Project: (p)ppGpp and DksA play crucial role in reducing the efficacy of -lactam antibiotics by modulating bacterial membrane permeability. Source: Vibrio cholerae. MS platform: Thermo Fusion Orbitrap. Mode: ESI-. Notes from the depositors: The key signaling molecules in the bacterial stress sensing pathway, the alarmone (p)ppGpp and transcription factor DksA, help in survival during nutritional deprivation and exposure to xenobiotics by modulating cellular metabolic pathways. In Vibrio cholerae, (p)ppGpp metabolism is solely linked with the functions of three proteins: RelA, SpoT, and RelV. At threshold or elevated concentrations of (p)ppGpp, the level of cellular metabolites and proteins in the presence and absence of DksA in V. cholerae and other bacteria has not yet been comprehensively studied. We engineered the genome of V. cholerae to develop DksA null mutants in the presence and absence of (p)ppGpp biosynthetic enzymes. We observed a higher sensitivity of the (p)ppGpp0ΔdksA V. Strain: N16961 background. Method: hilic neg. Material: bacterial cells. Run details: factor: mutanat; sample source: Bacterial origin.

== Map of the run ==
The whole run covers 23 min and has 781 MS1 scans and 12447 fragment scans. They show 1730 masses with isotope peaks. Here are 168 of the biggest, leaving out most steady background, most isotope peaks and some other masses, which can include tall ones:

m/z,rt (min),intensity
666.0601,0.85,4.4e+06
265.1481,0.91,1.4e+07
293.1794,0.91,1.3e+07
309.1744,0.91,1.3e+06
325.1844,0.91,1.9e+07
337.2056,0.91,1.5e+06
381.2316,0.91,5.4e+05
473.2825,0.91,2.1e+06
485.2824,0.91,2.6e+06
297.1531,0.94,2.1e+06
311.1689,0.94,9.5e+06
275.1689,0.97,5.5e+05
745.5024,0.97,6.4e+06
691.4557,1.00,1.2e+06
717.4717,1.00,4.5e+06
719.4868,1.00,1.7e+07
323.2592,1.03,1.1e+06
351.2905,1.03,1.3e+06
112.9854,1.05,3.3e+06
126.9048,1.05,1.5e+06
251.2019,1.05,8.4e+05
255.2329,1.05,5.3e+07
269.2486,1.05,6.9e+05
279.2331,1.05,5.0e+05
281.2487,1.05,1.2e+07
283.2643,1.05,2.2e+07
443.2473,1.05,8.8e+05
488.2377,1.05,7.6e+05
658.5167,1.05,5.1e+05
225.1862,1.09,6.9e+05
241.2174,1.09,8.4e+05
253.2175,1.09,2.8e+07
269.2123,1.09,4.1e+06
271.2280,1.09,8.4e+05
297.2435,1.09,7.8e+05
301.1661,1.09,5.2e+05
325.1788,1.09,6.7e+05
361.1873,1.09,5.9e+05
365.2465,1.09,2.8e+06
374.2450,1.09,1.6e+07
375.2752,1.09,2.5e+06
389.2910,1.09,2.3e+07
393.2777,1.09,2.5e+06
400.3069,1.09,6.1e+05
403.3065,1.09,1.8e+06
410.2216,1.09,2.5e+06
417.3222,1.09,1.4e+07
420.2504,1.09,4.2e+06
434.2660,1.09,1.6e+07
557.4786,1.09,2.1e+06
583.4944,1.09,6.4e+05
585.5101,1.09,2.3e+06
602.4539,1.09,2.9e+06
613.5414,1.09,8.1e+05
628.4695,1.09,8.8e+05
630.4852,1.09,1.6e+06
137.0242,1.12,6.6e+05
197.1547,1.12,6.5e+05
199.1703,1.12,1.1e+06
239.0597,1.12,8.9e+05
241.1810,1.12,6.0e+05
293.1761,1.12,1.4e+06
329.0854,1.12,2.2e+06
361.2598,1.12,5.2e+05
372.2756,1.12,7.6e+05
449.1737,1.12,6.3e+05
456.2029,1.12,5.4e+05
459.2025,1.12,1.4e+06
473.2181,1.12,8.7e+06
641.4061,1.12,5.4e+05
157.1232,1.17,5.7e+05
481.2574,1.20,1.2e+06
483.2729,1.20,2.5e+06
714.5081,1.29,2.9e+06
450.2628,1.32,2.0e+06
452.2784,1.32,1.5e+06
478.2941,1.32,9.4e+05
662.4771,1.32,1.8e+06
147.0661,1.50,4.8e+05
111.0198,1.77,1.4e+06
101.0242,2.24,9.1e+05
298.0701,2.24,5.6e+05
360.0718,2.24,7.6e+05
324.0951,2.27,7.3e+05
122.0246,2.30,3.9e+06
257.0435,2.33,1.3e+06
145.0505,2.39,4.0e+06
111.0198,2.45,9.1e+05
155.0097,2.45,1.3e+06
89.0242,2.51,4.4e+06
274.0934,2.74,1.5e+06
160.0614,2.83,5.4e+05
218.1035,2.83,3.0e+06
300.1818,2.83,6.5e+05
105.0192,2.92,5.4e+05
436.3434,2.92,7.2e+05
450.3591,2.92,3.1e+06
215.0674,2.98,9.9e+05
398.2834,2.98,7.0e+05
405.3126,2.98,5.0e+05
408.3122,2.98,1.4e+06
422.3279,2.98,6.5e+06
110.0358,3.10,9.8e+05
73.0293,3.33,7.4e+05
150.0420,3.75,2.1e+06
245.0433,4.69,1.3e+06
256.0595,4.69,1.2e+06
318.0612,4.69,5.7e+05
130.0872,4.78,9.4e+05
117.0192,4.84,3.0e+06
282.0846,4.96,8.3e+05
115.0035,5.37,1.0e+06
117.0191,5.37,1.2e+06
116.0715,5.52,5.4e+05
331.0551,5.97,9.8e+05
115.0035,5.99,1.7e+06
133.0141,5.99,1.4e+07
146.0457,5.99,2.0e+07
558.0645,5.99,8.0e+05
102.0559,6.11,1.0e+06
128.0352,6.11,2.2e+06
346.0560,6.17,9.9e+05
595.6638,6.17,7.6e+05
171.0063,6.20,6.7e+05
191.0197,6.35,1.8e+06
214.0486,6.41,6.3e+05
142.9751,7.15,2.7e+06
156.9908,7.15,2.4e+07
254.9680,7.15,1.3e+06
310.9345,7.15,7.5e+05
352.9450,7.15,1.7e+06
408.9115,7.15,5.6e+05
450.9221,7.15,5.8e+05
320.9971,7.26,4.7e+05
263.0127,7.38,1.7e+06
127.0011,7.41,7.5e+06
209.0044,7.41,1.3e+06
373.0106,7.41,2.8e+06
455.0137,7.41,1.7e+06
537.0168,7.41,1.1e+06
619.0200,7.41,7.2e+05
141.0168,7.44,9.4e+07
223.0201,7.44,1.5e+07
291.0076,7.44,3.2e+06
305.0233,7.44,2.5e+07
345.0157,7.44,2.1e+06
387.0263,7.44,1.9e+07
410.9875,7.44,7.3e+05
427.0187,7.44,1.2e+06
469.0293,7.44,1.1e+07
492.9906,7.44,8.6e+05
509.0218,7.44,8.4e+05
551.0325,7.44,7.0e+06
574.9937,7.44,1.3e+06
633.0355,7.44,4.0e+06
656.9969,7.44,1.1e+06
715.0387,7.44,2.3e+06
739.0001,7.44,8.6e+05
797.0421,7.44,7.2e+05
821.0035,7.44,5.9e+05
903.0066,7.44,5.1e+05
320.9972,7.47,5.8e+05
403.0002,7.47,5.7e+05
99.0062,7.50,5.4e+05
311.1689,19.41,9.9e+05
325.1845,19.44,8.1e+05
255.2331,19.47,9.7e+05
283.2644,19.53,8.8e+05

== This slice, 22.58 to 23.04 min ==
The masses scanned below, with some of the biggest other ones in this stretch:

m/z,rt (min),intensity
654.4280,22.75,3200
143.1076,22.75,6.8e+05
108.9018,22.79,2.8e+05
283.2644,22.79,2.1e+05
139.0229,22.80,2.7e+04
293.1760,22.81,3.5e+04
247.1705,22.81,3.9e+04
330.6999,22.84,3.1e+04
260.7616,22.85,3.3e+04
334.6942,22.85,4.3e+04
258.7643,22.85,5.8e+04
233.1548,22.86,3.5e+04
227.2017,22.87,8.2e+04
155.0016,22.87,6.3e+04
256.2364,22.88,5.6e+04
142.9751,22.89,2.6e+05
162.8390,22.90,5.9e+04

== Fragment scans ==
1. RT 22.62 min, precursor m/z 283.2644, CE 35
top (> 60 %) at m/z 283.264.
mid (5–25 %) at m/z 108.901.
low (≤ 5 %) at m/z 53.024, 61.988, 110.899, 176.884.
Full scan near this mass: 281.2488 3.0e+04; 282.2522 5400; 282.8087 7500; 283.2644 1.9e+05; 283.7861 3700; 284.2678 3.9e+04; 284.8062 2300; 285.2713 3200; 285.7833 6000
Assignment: Tentative composition C18H35O2-.

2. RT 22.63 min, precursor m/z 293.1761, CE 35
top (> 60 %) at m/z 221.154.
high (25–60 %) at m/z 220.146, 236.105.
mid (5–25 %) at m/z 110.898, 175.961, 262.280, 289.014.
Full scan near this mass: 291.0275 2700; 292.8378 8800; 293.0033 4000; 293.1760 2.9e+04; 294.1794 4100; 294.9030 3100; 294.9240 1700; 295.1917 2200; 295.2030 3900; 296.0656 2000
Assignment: Ranked ion formulas (unconfirmed): C17H25O4-, score 0.81. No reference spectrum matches.

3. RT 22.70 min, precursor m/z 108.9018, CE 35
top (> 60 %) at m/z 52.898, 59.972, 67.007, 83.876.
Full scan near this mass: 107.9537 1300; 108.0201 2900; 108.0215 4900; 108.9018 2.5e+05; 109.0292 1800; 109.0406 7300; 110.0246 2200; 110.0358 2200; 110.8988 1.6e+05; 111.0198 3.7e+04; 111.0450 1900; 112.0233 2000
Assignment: Reads as inorganic or metal-containing ion. Estimated probability 0.65.

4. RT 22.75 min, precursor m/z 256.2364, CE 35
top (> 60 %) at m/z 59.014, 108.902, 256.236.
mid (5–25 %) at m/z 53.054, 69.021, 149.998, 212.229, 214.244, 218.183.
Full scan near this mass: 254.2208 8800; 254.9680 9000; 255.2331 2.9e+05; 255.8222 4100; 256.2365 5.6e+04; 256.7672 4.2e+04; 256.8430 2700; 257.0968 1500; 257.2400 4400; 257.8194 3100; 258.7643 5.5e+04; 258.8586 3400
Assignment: Ion formula C16H31O2-; adduct and structure open. What was isolated is the M+1 isotope of that ion.

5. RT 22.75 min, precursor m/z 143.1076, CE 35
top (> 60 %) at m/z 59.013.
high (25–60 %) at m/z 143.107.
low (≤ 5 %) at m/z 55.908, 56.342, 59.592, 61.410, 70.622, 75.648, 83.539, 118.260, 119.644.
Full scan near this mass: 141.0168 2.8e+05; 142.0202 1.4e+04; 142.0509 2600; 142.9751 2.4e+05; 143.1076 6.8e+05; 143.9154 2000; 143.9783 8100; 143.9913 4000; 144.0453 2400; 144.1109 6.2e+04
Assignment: Ion C8H15O2-, likely [M-H]- of C8H16O2; structure open. A better scan would help confirm this. Estimated probability 0.73.
Structure candidates for C8H16O2 [M-H]-, most likely first:
- Hexyl acetate, CCCCCCOC(C)=O: 0.22
- not listed: 0.78
Annotated peaks:
- 59.013 = C2H3O2- (C6H12 lost)
- 143.107 = C8H15O2- precursor

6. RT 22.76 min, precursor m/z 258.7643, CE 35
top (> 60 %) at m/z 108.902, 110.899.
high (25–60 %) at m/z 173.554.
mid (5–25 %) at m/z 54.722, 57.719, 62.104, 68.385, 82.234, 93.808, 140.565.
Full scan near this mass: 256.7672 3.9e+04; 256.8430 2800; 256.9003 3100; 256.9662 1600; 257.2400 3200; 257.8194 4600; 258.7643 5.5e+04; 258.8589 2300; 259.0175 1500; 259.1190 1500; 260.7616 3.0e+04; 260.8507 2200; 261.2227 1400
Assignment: Reads as inorganic or metal-containing ion. A better scan would help confirm this. Estimated probability 0.78.

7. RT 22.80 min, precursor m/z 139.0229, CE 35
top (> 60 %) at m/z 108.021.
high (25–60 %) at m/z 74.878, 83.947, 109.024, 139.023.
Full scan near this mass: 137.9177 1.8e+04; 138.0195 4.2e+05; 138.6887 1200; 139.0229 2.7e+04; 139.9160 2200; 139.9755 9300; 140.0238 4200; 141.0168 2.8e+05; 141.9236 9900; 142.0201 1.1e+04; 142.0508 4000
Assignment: Ion formula C6H4NO3-; adduct and structure open. What was isolated is the M+1 isotope of that ion.

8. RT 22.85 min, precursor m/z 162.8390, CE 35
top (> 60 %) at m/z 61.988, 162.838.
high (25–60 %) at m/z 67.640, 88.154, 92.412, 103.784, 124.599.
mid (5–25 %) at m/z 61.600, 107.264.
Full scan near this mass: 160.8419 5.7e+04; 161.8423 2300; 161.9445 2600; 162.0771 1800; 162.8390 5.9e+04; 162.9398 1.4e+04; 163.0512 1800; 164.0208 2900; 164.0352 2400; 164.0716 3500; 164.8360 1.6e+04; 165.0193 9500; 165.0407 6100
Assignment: Reads as inorganic or metal-containing ion. A better scan would help confirm this. Estimated probability 0.78.

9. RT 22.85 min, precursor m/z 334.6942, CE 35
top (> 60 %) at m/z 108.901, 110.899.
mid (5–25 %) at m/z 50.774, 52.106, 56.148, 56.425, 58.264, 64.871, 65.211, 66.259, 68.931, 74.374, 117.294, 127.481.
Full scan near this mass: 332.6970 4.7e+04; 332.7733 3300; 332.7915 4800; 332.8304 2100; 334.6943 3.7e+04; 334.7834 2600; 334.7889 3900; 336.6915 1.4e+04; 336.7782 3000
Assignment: Reads as inorganic or metal-containing ion. A better scan would help confirm this. Estimated probability 0.78.

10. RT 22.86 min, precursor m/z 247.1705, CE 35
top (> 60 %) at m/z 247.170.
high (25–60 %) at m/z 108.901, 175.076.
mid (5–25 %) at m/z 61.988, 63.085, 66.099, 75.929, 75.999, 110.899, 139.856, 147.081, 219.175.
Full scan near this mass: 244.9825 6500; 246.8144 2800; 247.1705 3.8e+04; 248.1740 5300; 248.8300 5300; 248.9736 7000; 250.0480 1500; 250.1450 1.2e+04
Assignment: Tentative composition C16H23O2-.

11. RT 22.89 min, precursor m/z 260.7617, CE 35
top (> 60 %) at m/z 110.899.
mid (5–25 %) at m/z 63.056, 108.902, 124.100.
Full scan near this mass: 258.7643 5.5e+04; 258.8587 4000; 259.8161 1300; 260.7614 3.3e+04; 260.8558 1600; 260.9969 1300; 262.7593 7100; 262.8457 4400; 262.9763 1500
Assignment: Reads as inorganic or metal-containing ion. Estimated probability 0.80.

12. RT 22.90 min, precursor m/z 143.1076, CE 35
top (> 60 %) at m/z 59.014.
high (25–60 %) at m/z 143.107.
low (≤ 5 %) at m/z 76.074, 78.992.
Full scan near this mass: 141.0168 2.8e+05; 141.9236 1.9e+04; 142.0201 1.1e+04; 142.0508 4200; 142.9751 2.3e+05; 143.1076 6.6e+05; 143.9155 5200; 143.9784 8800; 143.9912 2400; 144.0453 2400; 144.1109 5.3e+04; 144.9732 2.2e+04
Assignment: Ion C8H15O2-, likely [M-H]- of C8H16O2; structure open. Estimated probability 0.74.
Structure candidates for C8H16O2 [M-H]-, most likely first:
- Hexyl acetate, CCCCCCOC(C)=O: 0.25
- not listed: 0.75
Annotated peaks:
- 59.014 = C2H3O2- (C6H12 lost)
- 143.107 = C8H15O2- precursor

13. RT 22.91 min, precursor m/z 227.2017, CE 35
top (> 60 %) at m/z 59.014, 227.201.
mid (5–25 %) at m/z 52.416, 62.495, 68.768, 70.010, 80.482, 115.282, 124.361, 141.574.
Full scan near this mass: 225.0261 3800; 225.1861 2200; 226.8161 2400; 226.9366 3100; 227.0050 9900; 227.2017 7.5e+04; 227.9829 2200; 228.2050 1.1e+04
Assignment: Ion formula C14H27O2-; adduct and structure open. A better scan would help confirm this.

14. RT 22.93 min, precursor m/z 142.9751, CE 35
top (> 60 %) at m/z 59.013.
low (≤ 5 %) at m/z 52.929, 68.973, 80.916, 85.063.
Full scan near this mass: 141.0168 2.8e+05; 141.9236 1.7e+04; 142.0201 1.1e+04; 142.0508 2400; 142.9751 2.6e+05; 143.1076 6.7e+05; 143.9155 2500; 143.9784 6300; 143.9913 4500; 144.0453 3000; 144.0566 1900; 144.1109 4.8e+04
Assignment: Tentative composition C2H4ClO5-. Another ion of the same compound would help confirm this. Estimated probability 0.68. The spectrum may be mixed.

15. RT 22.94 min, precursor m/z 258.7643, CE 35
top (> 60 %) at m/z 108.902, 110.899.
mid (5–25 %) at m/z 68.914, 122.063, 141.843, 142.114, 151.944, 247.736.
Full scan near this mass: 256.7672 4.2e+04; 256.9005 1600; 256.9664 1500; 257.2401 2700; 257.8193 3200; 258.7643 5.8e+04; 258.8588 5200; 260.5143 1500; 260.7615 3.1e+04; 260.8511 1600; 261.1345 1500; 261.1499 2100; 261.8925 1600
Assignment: Reads as inorganic or metal-containing ion. A better scan would help confirm this. Estimated probability 0.78.

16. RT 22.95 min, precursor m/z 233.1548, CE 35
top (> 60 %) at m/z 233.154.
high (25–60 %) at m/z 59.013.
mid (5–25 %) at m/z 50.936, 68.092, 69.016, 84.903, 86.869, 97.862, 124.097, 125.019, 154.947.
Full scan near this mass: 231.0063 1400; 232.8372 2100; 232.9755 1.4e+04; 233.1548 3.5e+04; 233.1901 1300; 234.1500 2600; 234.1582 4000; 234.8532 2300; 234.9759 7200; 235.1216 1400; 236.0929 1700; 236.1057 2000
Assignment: Tentative composition C15H21O2-.

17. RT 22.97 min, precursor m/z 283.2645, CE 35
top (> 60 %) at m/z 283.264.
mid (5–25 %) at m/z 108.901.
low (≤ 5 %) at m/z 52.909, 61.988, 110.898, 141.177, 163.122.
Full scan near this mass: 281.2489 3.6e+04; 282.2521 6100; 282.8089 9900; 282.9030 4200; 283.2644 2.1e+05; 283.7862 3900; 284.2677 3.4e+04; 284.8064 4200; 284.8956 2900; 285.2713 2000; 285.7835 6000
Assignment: Tentative composition C18H35O2-.

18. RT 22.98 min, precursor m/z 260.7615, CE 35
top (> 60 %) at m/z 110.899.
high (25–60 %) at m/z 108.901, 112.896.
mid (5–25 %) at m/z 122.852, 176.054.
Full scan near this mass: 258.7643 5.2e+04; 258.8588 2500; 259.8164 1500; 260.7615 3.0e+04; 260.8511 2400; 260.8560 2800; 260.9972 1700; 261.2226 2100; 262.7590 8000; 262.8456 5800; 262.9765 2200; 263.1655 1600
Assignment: Reads as inorganic or metal-containing ion. A better scan would help confirm this. Estimated probability 0.78.

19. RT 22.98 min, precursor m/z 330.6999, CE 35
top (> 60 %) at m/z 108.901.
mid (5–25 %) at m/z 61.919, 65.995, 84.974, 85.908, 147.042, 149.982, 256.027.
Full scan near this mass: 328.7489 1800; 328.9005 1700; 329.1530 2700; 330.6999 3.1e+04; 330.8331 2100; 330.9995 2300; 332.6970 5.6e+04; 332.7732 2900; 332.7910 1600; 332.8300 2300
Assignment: Reads as inorganic or metal-containing ion. Estimated probability 0.65.

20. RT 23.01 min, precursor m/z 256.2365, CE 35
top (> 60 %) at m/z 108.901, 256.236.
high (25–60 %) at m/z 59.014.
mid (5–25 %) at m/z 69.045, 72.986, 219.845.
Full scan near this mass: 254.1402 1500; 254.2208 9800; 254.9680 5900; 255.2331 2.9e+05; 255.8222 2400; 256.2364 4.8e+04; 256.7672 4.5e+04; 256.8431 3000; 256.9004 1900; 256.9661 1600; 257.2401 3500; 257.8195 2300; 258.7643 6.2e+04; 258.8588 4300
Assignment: Ion formula C16H31O2-; adduct and structure open. What was isolated is the M+1 isotope of that ion. The spectrum may be mixed.

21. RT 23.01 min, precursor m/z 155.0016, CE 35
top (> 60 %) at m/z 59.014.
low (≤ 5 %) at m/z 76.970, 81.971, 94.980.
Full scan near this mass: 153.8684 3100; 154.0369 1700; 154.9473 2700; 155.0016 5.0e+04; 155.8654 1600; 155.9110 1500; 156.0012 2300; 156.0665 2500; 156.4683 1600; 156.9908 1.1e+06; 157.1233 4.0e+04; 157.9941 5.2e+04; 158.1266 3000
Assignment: Tentative composition C3H7O5S-. This spectrum alone may not be enough to confirm it. Estimated probability 0.78.
Structure candidates for C3H8O5S [M-H]-, most likely first:
- LLQ, O=S(=O)(O)CC(O)CO: 0.45
- 2,2-dihydroxypropane-1-sulfonic acid, CC(O)(O)CS(=O)(=O)O: 0.03
- not listed: 0.52
Annotated peaks:
- 59.014 = C2H3O2- (CH4O3S lost)

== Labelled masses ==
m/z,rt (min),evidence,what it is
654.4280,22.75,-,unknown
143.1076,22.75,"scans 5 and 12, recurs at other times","probably C8H16O2 [M-H]- (perhaps background, or a peak's tail)"
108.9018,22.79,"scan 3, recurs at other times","probably an inorganic or metal-containing ion (perhaps background, or a peak's tail)"
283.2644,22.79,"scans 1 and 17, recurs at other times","tentatively C18H35O2- (perhaps background, or a peak's tail)"
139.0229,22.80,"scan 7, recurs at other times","perhaps an isotope peak of C6H4NO3- (perhaps background, or a peak's tail)"
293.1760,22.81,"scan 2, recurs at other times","unknown (perhaps background, or a peak's tail)"
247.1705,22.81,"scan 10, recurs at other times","tentatively C16H23O2- (perhaps background, or a peak's tail)"
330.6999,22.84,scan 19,probably an inorganic or metal-containing ion
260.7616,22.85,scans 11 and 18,probably an inorganic or metal-containing ion
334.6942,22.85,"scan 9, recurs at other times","probably an inorganic or metal-containing ion (perhaps background, or a peak's tail)"
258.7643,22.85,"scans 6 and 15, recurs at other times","probably an inorganic or metal-containing ion (perhaps background, or a peak's tail)"
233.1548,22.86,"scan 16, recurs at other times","tentatively C15H21O2- (perhaps background, or a peak's tail)"
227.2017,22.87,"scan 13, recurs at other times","probably C14H27O2- (perhaps background, or a peak's tail)"
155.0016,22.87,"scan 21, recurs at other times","tentatively C3H7O5S- (perhaps background, or a peak's tail)"
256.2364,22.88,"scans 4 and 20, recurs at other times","perhaps an isotope peak of C16H31O2- (perhaps background, or a peak's tail)"
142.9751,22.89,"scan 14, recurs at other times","tentatively C2H4ClO5- (the spectrum may be mixed) (perhaps background, or a peak's tail)"
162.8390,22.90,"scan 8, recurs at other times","probably an inorganic or metal-containing ion (perhaps background, or a peak's tail)"